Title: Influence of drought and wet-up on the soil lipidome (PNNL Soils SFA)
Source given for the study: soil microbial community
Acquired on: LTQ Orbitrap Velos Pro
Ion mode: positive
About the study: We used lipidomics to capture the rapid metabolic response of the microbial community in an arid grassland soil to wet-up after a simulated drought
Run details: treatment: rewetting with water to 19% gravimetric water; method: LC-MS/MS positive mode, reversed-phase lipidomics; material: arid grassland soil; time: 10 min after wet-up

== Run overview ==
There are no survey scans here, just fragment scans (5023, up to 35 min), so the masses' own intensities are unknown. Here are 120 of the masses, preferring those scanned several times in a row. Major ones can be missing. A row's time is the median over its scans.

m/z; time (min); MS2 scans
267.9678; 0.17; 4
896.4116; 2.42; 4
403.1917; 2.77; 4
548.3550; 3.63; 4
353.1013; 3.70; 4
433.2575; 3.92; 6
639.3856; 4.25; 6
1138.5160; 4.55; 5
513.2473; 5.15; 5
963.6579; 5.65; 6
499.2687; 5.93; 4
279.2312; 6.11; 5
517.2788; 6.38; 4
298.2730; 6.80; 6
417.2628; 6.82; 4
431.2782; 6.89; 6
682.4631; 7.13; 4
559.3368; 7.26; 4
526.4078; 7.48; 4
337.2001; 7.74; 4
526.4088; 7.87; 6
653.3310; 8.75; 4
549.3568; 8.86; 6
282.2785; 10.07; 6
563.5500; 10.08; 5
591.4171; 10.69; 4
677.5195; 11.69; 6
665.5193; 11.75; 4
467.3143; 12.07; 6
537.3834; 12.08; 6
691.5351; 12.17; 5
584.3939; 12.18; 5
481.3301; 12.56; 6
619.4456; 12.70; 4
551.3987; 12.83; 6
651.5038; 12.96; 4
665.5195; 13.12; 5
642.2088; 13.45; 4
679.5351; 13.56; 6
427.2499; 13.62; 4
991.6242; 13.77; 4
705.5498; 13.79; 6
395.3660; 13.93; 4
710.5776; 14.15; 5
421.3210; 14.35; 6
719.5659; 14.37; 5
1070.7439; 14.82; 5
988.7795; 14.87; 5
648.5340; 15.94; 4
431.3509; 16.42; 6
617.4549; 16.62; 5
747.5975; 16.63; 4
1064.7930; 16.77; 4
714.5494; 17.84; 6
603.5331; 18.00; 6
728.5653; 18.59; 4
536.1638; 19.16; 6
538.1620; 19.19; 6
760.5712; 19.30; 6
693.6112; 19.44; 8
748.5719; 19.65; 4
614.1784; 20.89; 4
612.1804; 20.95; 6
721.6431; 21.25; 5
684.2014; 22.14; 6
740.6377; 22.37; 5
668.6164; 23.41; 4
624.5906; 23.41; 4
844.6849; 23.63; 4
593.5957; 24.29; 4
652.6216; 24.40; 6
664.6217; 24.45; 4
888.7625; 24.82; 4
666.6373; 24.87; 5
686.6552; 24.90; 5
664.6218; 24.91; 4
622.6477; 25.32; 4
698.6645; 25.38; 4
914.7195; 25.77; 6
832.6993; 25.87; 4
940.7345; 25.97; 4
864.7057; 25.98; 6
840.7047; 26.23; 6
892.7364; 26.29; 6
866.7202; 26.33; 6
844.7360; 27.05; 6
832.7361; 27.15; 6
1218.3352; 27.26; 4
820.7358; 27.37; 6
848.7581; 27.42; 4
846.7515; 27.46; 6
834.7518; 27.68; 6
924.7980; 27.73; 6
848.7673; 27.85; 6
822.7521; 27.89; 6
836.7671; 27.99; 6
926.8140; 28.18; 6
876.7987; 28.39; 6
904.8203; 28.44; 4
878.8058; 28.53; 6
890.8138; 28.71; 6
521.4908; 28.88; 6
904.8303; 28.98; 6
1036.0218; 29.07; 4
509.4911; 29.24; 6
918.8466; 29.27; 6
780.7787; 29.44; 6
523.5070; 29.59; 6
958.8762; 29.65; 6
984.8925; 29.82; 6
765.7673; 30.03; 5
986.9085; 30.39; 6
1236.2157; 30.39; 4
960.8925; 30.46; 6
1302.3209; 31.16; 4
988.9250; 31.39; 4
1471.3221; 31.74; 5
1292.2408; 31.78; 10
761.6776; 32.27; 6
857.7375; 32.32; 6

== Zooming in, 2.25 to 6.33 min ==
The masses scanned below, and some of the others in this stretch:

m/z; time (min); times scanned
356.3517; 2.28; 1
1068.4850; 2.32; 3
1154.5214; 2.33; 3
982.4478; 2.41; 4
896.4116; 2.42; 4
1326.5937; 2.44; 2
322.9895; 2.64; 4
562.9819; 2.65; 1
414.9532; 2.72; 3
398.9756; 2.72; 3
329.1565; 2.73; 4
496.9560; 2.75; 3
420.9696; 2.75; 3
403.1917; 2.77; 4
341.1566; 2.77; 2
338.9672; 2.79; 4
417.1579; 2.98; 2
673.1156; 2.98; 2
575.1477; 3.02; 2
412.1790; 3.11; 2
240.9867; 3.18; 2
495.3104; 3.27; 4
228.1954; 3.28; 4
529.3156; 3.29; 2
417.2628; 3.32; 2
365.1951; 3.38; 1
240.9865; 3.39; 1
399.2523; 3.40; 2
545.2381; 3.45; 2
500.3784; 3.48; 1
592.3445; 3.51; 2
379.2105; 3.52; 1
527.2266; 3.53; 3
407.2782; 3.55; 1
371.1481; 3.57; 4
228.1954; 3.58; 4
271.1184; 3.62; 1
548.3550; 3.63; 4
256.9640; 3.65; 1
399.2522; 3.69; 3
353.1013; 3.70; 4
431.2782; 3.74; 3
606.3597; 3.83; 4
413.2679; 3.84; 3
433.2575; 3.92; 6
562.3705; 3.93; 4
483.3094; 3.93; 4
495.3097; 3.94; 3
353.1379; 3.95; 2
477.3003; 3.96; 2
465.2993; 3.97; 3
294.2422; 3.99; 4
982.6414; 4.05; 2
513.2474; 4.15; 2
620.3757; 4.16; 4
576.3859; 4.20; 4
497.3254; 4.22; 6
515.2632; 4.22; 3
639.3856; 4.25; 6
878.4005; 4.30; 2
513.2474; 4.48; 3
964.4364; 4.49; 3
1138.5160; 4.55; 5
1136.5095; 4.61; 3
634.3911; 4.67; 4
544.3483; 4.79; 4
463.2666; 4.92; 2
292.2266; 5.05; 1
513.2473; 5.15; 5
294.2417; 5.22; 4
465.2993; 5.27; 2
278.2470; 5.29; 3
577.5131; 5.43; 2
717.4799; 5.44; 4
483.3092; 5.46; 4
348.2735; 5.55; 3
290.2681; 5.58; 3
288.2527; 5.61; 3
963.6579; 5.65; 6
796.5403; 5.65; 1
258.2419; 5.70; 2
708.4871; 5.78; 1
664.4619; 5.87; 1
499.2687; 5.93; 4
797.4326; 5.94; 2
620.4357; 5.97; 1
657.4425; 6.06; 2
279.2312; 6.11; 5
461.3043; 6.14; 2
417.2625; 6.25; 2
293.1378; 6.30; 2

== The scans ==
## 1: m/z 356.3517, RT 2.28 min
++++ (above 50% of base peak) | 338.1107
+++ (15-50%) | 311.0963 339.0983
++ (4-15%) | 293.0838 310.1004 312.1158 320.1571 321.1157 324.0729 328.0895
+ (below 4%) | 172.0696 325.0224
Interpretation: Best ion formula, uncertain: C22H46NO2+. Some main peaks are unassigned, so the spectrum may be mixed.

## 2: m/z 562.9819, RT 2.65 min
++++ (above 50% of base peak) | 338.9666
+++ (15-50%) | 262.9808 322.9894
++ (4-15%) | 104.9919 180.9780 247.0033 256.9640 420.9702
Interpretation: Likely inorganic or metal-containing ion. Confidence 0.65.

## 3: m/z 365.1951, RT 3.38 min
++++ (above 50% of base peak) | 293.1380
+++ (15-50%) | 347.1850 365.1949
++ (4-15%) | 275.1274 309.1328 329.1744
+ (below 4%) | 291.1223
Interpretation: Likely formula C20H28O6 ([M+H]+, ion C20H29O6+). Confidence 0.93.
Fragment ions:
- 365.1949 C20H29O6+ precursor
- 347.1850 C20H27O5+ loss of H2O
- 329.1744 C20H25O4+ loss of 2 H2O
- 309.1328 C16H21O6+ loss of C4H8
- 293.1380 C16H21O5+ loss of C4H8O
- 275.1274 C16H19O4+ loss of C4H10O2

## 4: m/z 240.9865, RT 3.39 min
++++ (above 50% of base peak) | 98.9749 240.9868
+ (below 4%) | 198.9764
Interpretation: Likely inorganic or metal-containing ion. Confidence 0.80.

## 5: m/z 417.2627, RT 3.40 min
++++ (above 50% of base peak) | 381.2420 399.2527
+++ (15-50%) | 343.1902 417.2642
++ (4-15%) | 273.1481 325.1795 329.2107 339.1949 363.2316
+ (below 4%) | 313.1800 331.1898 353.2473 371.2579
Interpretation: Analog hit: 12-Ketolithocholic acid | CC(CCC(=O)O)C1CCC2C3CCC4CC(O)CCC4(C)C3CC(=O)C12C | [M+H-H2O]+ | delta +43.9898 | +CO2. 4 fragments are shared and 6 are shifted. Ion formula C25H37O5+. The scaffold is a hypothesis.
Fragment ions:
- 417.2642 C25H37O5+ precursor
- 399.2527 C25H35O4+ loss of H2O
- 381.2420 C25H33O3+ loss of 2 H2O
- 371.2579 C24H35O3+ loss of CH2O2
- 363.2316 C25H31O2+ loss of 3 H2O
- 353.2473 C24H33O2+ loss of CH2O2 + H2O
- 329.2107 C21H29O3+ loss of C4H8O2
- 273.1481 C17H21O3+

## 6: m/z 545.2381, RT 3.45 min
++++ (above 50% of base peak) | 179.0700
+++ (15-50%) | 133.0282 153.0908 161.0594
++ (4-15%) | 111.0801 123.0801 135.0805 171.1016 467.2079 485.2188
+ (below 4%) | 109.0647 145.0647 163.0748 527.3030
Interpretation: Low-mass fragments fit 171.1016 C9H15O3+, 123.0801 C8H11O+, 111.0801 C7H11O+. Candidate ion formulas, none certain: C33H34N2NaO4+ 0.20.

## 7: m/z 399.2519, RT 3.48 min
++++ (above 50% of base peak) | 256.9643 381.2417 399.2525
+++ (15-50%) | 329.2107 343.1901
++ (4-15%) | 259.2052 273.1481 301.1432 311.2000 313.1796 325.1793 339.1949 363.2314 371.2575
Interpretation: Likely formula C25H34O4 ([M+H]+, ion C25H35O4+). Confidence 0.75.
Fragment ions:
- 399.2525 C25H35O4+ precursor
- 381.2417 C25H33O3+ loss of H2O
- 371.2575 C24H35O3+ loss of CO
- 363.2314 C25H31O2+ loss of 2 H2O
- 343.1901 C21H27O4+ loss of C4H8
- 339.1949 C22H27O3+ loss of C3H8O
- 329.2107 C21H29O3+ loss of C4H6O
- 325.1793 C21H25O3+ loss of C4H10O
- 313.1796 C20H25O3+ loss of C5H10O
- 311.2000 C21H27O2+ loss of C4H8O2
- 301.1432 C18H21O4+ loss of C7H14
- 273.1481 C17H21O3+
- 259.2052 C18H27O+
Ranked candidates for C25H34O4 [M+H]+:
- C=C(C)C1CC23C(=O)C(C(=O)C(C)C)=C(O)C(CC=C(C)C)(CC2C1(C)C)C3=O: 0.14
- CC(C)=CCC1(CC=C(C)C)C(=O)C(C(=O)C(C)C)=C(O)C2=C1OC(C)(C)C=C2: 0.05
- not listed: 0.81

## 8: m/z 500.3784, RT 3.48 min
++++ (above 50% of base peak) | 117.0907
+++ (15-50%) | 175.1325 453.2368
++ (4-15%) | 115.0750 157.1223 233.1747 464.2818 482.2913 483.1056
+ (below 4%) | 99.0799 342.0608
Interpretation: [M+NH4]+ of C24H50O9, probably PPG (8), CC(O)COC(C)COC(C)COC(C)COC(C)COC(C)COC(C)COC(C)CO. Confidence 0.87. Class: Organooxygen compounds.
Fragment ions:
- 233.1747 C12H25O4+
- 175.1325 C9H19O3+
- 157.1223 C9H17O2+
- 117.0907 C6H13O2+
- 115.0750 C6H11O2+
Ranked candidates for C24H50O9 [M+NH4]+:
- PPG (8), CC(O)COC(C)COC(C)COC(C)COC(C)COC(C)COC(C)COC(C)CO: 0.87
- not listed: 0.13

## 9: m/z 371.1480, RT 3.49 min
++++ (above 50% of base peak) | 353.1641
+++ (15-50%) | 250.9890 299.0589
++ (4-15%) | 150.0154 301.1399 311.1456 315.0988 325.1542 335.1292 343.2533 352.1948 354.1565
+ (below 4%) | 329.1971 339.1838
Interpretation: The ion is C21H23O6+. A better scan would help confirm this. Some main peaks are unassigned, so the spectrum may be mixed.

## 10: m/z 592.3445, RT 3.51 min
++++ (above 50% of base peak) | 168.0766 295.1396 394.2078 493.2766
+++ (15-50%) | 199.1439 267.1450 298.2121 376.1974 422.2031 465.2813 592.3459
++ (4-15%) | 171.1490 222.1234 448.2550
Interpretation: Best ion formula, uncertain: C28H46N7O7+. Confidence 0.68.
Fragment ions:
- 592.3459 C28H46N7O7+ precursor
- 493.2766 C23H37N6O6+ loss of C5H9NO
- 448.2550 C22H34N5O5+
- 422.2031 C19H28N5O6+
- 394.2078 C18H28N5O5+
- 376.1974 C18H26N5O4+
- 298.2121 C15H28N3O3+
- 295.1396 C13H19N4O4+
- 267.1450 C12H19N4O3+
- 222.1234 C11H16N3O2+
- 199.1439 C10H19N2O2+
- 171.1490 C9H19N2O+
- 168.0766 C7H10N3O2+
Ranked candidates for C28H45N7O7 [M+H]+:
- CC(C)C1NC(=O)C(Cc2cnc[nH]2)NC(=O)COC(=O)C(C(C)C)NC(=O)C(C(C)C)NC(=O)C(C(C)C)NC1=O (in silico): 0.10
- not listed: 0.90

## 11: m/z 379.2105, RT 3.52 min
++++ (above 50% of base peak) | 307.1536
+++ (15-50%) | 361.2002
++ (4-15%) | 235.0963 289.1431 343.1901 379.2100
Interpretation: The ion is C21H31O6+. Confidence 1.00.
Fragment ions:
- 379.2100 C21H31O6+ precursor
- 361.2002 C21H29O5+ loss of H2O
- 343.1901 C21H27O4+ loss of 2 H2O
- 307.1536 C17H23O5+ loss of C4H8O
- 289.1431 C17H21O4+ loss of C4H10O2
- 235.0963 C13H15O4+

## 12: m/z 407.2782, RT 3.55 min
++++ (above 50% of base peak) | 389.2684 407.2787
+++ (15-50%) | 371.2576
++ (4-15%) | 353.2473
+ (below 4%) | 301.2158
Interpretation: The ion is C24H39O5+. Confidence 0.99. Class: Prenol lipids.
Fragment ions:
- 407.2787 C24H39O5+ precursor
- 389.2684 C24H37O4+ loss of H2O
- 371.2576 C24H35O3+ loss of 2 H2O
- 353.2473 C24H33O2+ loss of 3 H2O

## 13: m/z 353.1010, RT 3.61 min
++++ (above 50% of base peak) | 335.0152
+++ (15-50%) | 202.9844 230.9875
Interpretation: The ion is C20H17O6+. A better scan would help confirm this. Some main peaks are unassigned, so the spectrum may be mixed.

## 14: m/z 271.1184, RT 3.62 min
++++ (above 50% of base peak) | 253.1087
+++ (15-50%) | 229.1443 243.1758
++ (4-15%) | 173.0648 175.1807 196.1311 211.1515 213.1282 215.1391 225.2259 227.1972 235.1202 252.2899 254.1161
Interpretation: Neutral losses: H2O to 253.1087. Candidate ion formulas, none certain: C14H15N4O2+ 0.32.

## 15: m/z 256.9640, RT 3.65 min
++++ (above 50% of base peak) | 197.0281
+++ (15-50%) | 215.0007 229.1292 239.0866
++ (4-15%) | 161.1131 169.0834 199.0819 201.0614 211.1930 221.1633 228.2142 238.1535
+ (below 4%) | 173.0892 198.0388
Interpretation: Likely inorganic or metal-containing ion. A better scan would help confirm this. Confidence 0.78.

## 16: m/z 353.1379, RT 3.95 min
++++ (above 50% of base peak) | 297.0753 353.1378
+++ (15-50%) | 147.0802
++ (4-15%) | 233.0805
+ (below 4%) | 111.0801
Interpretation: Likely formula C21H20O5 ([M+H]+, ion C21H21O5+). Confidence 0.97.
Fragment ions:
- 353.1378 C21H21O5+ precursor
- 297.0753 C17H13O5+ loss of C4H8
- 233.0805 C13H13O4+
- 147.0802 C10H11O+
- 111.0801 C7H11O+
Ranked candidates for C21H20O5 [M+H]+:
- Gancaonin G, COc1cc2occ(-c3ccc(O)cc3)c(=O)c2c(O)c1CC=C(C)C: 0.18
- COc1cc(O)c2c(=O)c(-c3ccc(O)cc3)coc2c1CC=C(C)C: 0.04
- not listed: 0.78

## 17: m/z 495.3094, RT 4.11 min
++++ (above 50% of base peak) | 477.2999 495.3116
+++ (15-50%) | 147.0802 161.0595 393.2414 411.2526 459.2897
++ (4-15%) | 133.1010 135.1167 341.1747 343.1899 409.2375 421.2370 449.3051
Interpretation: Level 4: C31H43O5+.
Fragment ions:
- 495.3116 C31H43O5+ precursor
- 477.2999 C31H41O4+ loss of H2O
- 459.2897 C31H39O3+ loss of 2 H2O
- 449.3051 C30H41O3+ loss of CH2O2
- 421.2370 C27H33O4+ loss of C4H10O
- 411.2526 C26H35O4+ loss of C5H8O
- 409.2375 C26H33O4+ loss of C5H10O
- 393.2414 C26H33O3+
- 343.1899 C21H27O4+
- 341.1747 C21H25O4+
- 161.0595 C10H9O2+
- 147.0802 C10H11O+
- 135.1167 C10H15+
- 133.1010 C10H13+

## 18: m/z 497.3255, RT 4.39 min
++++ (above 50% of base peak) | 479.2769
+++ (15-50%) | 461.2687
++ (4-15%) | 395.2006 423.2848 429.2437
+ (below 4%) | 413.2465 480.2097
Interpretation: The ion is C31H45O5+. A better scan would help confirm this. Some main peaks are unassigned, so the spectrum may be mixed.

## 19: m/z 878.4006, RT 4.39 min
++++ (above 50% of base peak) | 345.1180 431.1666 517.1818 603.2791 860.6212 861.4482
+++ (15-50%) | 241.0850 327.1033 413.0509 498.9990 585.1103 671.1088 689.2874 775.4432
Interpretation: Best ion formula, uncertain: C40H64NO20+. This ion alone may not settle the call.

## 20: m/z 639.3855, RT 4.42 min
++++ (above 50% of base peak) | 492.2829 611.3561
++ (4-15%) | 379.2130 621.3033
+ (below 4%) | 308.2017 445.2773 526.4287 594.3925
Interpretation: Best ion formula, uncertain: C34H51N6O6+. A better scan would help confirm this. Confidence 0.81.
Fragment ions:
- 611.3561 C32H47N6O6+ loss of C2H4

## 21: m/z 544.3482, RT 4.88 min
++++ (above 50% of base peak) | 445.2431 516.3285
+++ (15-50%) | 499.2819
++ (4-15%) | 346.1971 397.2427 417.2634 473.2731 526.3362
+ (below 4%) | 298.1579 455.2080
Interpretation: Neutral losses: H2O to 526.3362. Candidate ion formulas, none certain: C28H50NO9+ 0.53. The first would be C28H49NO9 as [M+H]+. Assuming C28H50NO9+: peaks explained: 526.3362 C28H48NO8+, 473.2731 C24H41O9+, 445.2431 C22H37O9+, 417.2634 C25H37O5+, 397.2427 C18H37O9+.

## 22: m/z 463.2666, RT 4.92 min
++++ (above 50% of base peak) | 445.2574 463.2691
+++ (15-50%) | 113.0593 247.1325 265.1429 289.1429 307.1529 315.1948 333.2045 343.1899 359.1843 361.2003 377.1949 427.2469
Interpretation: The ion is C26H39O7+. Confidence 0.92.
Fragment ions:
- 463.2691 C26H39O7+ precursor
- 445.2574 C26H37O6+ loss of H2O
- 427.2469 C26H35O5+ loss of 2 H2O
- 377.1949 C21H29O6+ loss of C5H10O
- 361.2003 C21H29O5+
- 359.1843 C21H27O5+
- 343.1899 C21H27O4+
- 333.2045 C20H29O4+
- 315.1948 C20H27O3+
- 307.1529 C17H23O5+
- 289.1429 C17H21O4+
- 265.1429 C15H21O4+
- 247.1325 C15H19O3+
- 113.0593 C6H9O2+

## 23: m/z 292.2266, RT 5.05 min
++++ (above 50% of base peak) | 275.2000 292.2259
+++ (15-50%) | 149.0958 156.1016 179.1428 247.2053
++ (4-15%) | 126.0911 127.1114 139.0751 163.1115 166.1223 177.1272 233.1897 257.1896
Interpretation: The ion is C18H30NO2+. Confidence 0.97.
Fragment ions:
- 292.2259 C18H30NO2+ precursor
- 275.2000 C18H27O2+ loss of NH3
- 257.1896 C18H25O+ loss of H2O + NH3
- 247.2053 C17H27O+ loss of CH3NO
- 233.1897 C16H25O+ loss of C2H5NO
- 179.1428 C12H19O+
- 177.1272 C12H17O+
- 166.1223 C10H16NO+
- 163.1115 C11H15O+
- 156.1016 C8H14NO2+
- 149.0958 C10H13O+
- 139.0751 C8H11O2+
- 127.1114 C8H15O+
- 126.0911 C7H12NO+

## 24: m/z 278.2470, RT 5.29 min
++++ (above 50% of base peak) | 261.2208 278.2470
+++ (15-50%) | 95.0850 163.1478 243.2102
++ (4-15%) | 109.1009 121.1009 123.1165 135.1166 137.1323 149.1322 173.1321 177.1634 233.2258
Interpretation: The ion is C18H32NO+. Confidence 0.98.
Fragment ions:
- 278.2470 C18H32NO+ precursor
- 261.2208 C18H29O+ loss of NH3
- 243.2102 C18H27+ loss of H2O + NH3
- 233.2258 C17H29+ loss of CH3NO
- 177.1634 C13H21+
- 163.1478 C12H19+
- 149.1322 C11H17+
- 137.1323 C10H17+
- 135.1166 C10H15+
- 123.1165 C9H15+
- 121.1009 C9H13+
- 109.1009 C8H13+
- 95.0850 C7H11+

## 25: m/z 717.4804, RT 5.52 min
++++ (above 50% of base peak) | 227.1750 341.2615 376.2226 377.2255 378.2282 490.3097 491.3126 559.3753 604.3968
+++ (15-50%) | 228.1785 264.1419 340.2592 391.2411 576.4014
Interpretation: No annotation.

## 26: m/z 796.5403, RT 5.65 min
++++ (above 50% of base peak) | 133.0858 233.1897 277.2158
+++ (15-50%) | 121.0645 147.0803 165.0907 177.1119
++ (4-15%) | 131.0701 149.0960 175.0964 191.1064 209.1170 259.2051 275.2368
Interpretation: Likely formula C40H74O14 ([M+NH4]+, ion C40H78NO14+). Confidence 0.92.
Fragment ions:
- 277.2158 C18H29O2+
- 275.2368 C19H31O+
- 259.2051 C18H27O+
- 233.1897 C16H25O+
- 209.1170 C12H17O3+
- 191.1064 C12H15O2+
- 177.1119 C8H17O4+
- 175.0964 C8H15O4+
- 165.0907 C10H13O2+
- 149.0960 C10H13O+
- 147.0803 C10H11O+
- 133.0858 C6H13O3+
- 131.0701 C6H11O3+
- 121.0645 C8H9O+
Ranked candidates for C40H74O14 [M+NH4]+:
- Triton X-100.13, CC(C)(C)CC(C)(C)c1ccc(OCCOCCOCCOCCOCCOCCOCCOCCOCCOCCOCCOCCOCCO)cc1: 0.46
- CCCCCCCCc1ccc(OCCOCCOCCOCCOCCOCCOCCOCCOCCOCCOCCOCCOCCO)cc1: 0.13
- not listed: 0.41

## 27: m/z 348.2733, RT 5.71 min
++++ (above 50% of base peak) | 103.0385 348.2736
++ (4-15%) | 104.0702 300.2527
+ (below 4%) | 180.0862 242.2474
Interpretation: Best ion formula, uncertain: C18H38NO5+. Confidence 0.50.
Fragment ions:
- 348.2736 C18H38NO5+ precursor
- 300.2527 C17H34NO3+ loss of CH4O2
- 180.0862 C6H14NO5+
- 104.0702 C4H10NO2+
- 103.0385 C4H7O3+

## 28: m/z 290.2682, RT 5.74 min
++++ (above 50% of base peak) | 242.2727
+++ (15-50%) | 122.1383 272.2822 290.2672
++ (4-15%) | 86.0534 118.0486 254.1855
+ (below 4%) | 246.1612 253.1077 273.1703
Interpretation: Best ion formula, uncertain: C16H36NO3+. A better scan would help confirm this. Some main peaks are unassigned, so the spectrum may be mixed.

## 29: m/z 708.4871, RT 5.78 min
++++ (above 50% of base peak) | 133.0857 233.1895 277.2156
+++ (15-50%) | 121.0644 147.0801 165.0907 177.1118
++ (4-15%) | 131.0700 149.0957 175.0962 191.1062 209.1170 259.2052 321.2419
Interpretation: Likely formula C36H66O12 ([M+NH4]+, ion C36H70NO12+). Confidence 0.90.
Fragment ions:
- 321.2419 C20H33O3+
- 277.2156 C18H29O2+
- 259.2052 C18H27O+
- 233.1895 C16H25O+
- 209.1170 C12H17O3+
- 191.1062 C12H15O2+
- 177.1118 C8H17O4+
- 175.0962 C8H15O4+
- 165.0907 C10H13O2+
- 149.0957 C10H13O+
- 147.0801 C10H11O+
- 133.0857 C6H13O3+
- 131.0700 C6H11O3+
- 121.0644 C8H9O+
Ranked candidates for C36H66O12 [M+NH4]+:
- Octoxynol-11, CC(C)(C)CC(C)(C)c1ccc(OCCOCCOCCOCCOCCOCCOCCOCCOCCOCCOCCO)cc1: 0.44
- CCCCCCCCc1ccc(OCCOCCOCCOCCOCCOCCOCCOCCOCCOCCOCCO)cc1: 0.20
- not listed: 0.36

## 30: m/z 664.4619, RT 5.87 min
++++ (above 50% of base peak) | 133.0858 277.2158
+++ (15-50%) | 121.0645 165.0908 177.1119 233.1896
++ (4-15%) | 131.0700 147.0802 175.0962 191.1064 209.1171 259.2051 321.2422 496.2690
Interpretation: Likely formula C34H62O11 ([M+NH4]+, ion C34H66NO11+). Confidence 0.97. Class: Benzene and substituted derivatives.
Fragment ions:
- 321.2422 C20H33O3+
- 277.2158 C18H29O2+
- 259.2051 C18H27O+
- 233.1896 C16H25O+
- 209.1171 C12H17O3+
- 191.1064 C12H15O2+
- 177.1119 C8H17O4+
- 175.0962 C8H15O4+
- 165.0908 C10H13O2+
- 147.0802 C10H11O+
- 133.0858 C6H13O3+
- 131.0700 C6H11O3+
- 121.0645 C8H9O+
Ranked candidates for C34H62O11 [M+NH4]+:
- Oxtoxynol-10, CC(C)(C)CC(C)(C)c1ccc(OCCOCCOCCOCCOCCOCCOCCOCCOCCOCCO)cc1: 0.47
- CCCCCCCCc1ccc(OCCOCCOCCOCCOCCOCCOCCOCCOCCOCCO)cc1: 0.09
- CCCCCC(C)(C)c1ccc(OCCOCCOCCOCCOCCOCCOCCOCCOCCOCCO)cc1: 0.03
- not listed: 0.41

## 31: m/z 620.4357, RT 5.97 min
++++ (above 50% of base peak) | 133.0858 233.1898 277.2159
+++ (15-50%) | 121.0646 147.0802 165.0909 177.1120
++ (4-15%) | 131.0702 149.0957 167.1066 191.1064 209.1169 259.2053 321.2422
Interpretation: Likely formula C32H58O10 ([M+NH4]+, ion C32H62NO10+). Confidence 1.00. Class: Benzene and substituted derivatives.
Fragment ions:
- 321.2422 C20H33O3+
- 277.2159 C18H29O2+
- 259.2053 C18H27O+
- 233.1898 C16H25O+
- 209.1169 C12H17O3+
- 191.1064 C12H15O2+
- 177.1120 C8H17O4+
- 167.1066 C10H15O2+
- 165.0909 C10H13O2+
- 149.0957 C10H13O+
- 147.0802 C10H11O+
- 133.0858 C6H13O3+
- 131.0702 C6H11O3+
- 121.0646 C8H9O+
Ranked candidates for C32H58O10 [M+NH4]+:
- Igepal CA, CC(C)(C)CC(C)(C)c1ccc(OCCOCCOCCOCCOCCOCCOCCOCCOCCO)cc1: 0.44
- CCCCCCCCc1ccc(OCCOCCOCCOCCOCCOCCOCCOCCOCCO)cc1: 0.14
- not listed: 0.42

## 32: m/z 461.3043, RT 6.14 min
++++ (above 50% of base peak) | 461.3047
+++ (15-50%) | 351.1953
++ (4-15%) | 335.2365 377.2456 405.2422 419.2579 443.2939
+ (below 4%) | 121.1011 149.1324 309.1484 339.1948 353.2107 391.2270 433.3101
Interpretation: Formula only (level 4): ion C31H41O3+; adduct uncertain.
Fragment ions:
- 461.3047 C31H41O3+ precursor
- 443.2939 C31H39O2+ loss of H2O
- 433.3101 C30H41O2+ loss of CO
- 419.2579 C28H35O3+ loss of C3H6
- 405.2422 C27H33O3+ loss of C4H8
- 391.2270 C26H31O3+ loss of C5H10
- 377.2456 C26H33O2+ loss of C5H8O
- 353.2107 C23H29O3+
- 351.1953 C23H27O3+
- 339.1948 C22H27O3+
- 335.2365 C24H31O+
- 309.1484 C20H21O3+
- 149.1324 C11H17+
- 121.1011 C9H13+

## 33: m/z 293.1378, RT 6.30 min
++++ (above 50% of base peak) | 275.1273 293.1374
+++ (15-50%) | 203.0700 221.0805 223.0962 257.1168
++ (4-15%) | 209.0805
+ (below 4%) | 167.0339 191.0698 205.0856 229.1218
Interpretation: Likely formula C16H20O5 ([M+H]+, ion C16H21O5+). Confidence 0.79.
Fragment ions:
- 293.1374 C16H21O5+ precursor
- 275.1273 C16H19O4+ loss of H2O
- 257.1168 C16H17O3+ loss of 2 H2O
- 229.1218 C15H17O2+ loss of CH2O2 + H2O
- 223.0962 C12H15O4+ loss of C4H6O
- 221.0805 C12H13O4+ loss of C4H8O
- 209.0805 C11H13O4+ loss of C5H8O
- 203.0700 C12H11O3+ loss of C4H10O2
- 191.0698 C11H11O3+

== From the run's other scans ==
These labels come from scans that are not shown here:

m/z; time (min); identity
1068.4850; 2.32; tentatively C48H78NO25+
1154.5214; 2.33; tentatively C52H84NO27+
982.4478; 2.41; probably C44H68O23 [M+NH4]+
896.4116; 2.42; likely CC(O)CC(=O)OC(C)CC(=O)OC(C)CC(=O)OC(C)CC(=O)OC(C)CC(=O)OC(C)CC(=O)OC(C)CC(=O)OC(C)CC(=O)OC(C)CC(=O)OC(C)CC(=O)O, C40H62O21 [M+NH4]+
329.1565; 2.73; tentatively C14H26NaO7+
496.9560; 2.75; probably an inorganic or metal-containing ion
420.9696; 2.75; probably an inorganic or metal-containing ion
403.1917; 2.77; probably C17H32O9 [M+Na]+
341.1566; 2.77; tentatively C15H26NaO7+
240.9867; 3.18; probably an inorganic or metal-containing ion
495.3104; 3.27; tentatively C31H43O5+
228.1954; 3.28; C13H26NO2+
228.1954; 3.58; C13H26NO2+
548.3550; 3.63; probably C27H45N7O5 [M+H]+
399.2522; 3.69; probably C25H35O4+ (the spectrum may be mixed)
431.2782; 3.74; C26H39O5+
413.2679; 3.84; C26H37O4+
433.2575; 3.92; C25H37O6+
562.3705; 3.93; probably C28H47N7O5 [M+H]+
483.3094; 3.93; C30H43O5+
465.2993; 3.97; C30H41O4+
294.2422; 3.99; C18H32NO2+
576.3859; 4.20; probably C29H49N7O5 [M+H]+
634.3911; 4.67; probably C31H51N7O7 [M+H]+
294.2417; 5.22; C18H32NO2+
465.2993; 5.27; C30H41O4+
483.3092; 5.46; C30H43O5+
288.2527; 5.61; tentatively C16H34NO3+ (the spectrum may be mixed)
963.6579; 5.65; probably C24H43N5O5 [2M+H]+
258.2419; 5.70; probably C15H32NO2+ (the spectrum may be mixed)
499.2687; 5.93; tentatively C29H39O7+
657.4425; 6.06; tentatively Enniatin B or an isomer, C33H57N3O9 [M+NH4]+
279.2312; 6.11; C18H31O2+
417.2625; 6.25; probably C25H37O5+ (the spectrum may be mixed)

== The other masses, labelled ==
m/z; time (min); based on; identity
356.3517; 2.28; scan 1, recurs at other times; tentatively C22H46NO2+ (the spectrum may be mixed) (perhaps background, or a peak's tail)
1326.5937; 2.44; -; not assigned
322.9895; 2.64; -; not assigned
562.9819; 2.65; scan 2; probably an inorganic or metal-containing ion
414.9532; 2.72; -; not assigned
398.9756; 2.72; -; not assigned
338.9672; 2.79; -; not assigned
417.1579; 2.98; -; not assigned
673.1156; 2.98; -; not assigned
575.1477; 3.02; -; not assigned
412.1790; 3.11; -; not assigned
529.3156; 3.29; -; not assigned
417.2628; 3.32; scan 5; C25H37O5+
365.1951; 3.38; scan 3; probably C20H28O6 [M+H]+
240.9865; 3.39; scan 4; probably an inorganic or metal-containing ion
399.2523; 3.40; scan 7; probably C25H34O4 [M+H]+
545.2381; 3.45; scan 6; not assigned
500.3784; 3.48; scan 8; likely PPG (8), C24H50O9 [M+NH4]+, usually a lab contaminant
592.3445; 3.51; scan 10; tentatively C28H46N7O7+
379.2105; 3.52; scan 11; C21H31O6+
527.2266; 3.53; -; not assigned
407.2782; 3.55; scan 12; C24H39O5+
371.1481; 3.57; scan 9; probably C21H23O6+ (the spectrum may be mixed)
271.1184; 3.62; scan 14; not assigned
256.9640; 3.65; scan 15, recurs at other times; probably an inorganic or metal-containing ion (perhaps background, or a peak's tail)
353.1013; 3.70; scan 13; probably C20H17O6+ (the spectrum may be mixed)
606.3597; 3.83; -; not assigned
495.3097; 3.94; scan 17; C31H43O5+
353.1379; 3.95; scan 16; probably C21H20O5 [M+H]+
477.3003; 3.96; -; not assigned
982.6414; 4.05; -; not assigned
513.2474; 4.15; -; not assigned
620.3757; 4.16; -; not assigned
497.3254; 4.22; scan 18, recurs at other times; probably C31H45O5+ (the spectrum may be mixed) (perhaps background, or a peak's tail)
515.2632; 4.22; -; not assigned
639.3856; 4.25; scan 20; tentatively C34H51N6O6+
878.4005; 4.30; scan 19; tentatively C40H64NO20+
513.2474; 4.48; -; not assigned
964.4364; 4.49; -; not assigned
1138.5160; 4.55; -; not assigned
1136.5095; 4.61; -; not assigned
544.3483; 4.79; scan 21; not assigned
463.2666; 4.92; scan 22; C26H39O7+
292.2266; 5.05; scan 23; C18H30NO2+
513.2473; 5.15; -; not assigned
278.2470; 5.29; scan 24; C18H32NO+
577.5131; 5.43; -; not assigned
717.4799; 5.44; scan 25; not assigned
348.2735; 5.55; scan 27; tentatively C18H38NO5+
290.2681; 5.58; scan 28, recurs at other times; tentatively C16H36NO3+ (the spectrum may be mixed) (perhaps background, or a peak's tail)
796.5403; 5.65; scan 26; probably C40H74O14 [M+NH4]+
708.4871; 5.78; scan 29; probably C36H66O12 [M+NH4]+
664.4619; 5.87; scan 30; probably C34H62O11 [M+NH4]+
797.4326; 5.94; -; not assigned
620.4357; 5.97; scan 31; probably C32H58O10 [M+NH4]+
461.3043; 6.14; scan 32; C31H41O3+
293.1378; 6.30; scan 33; probably C16H20O5 [M+H]+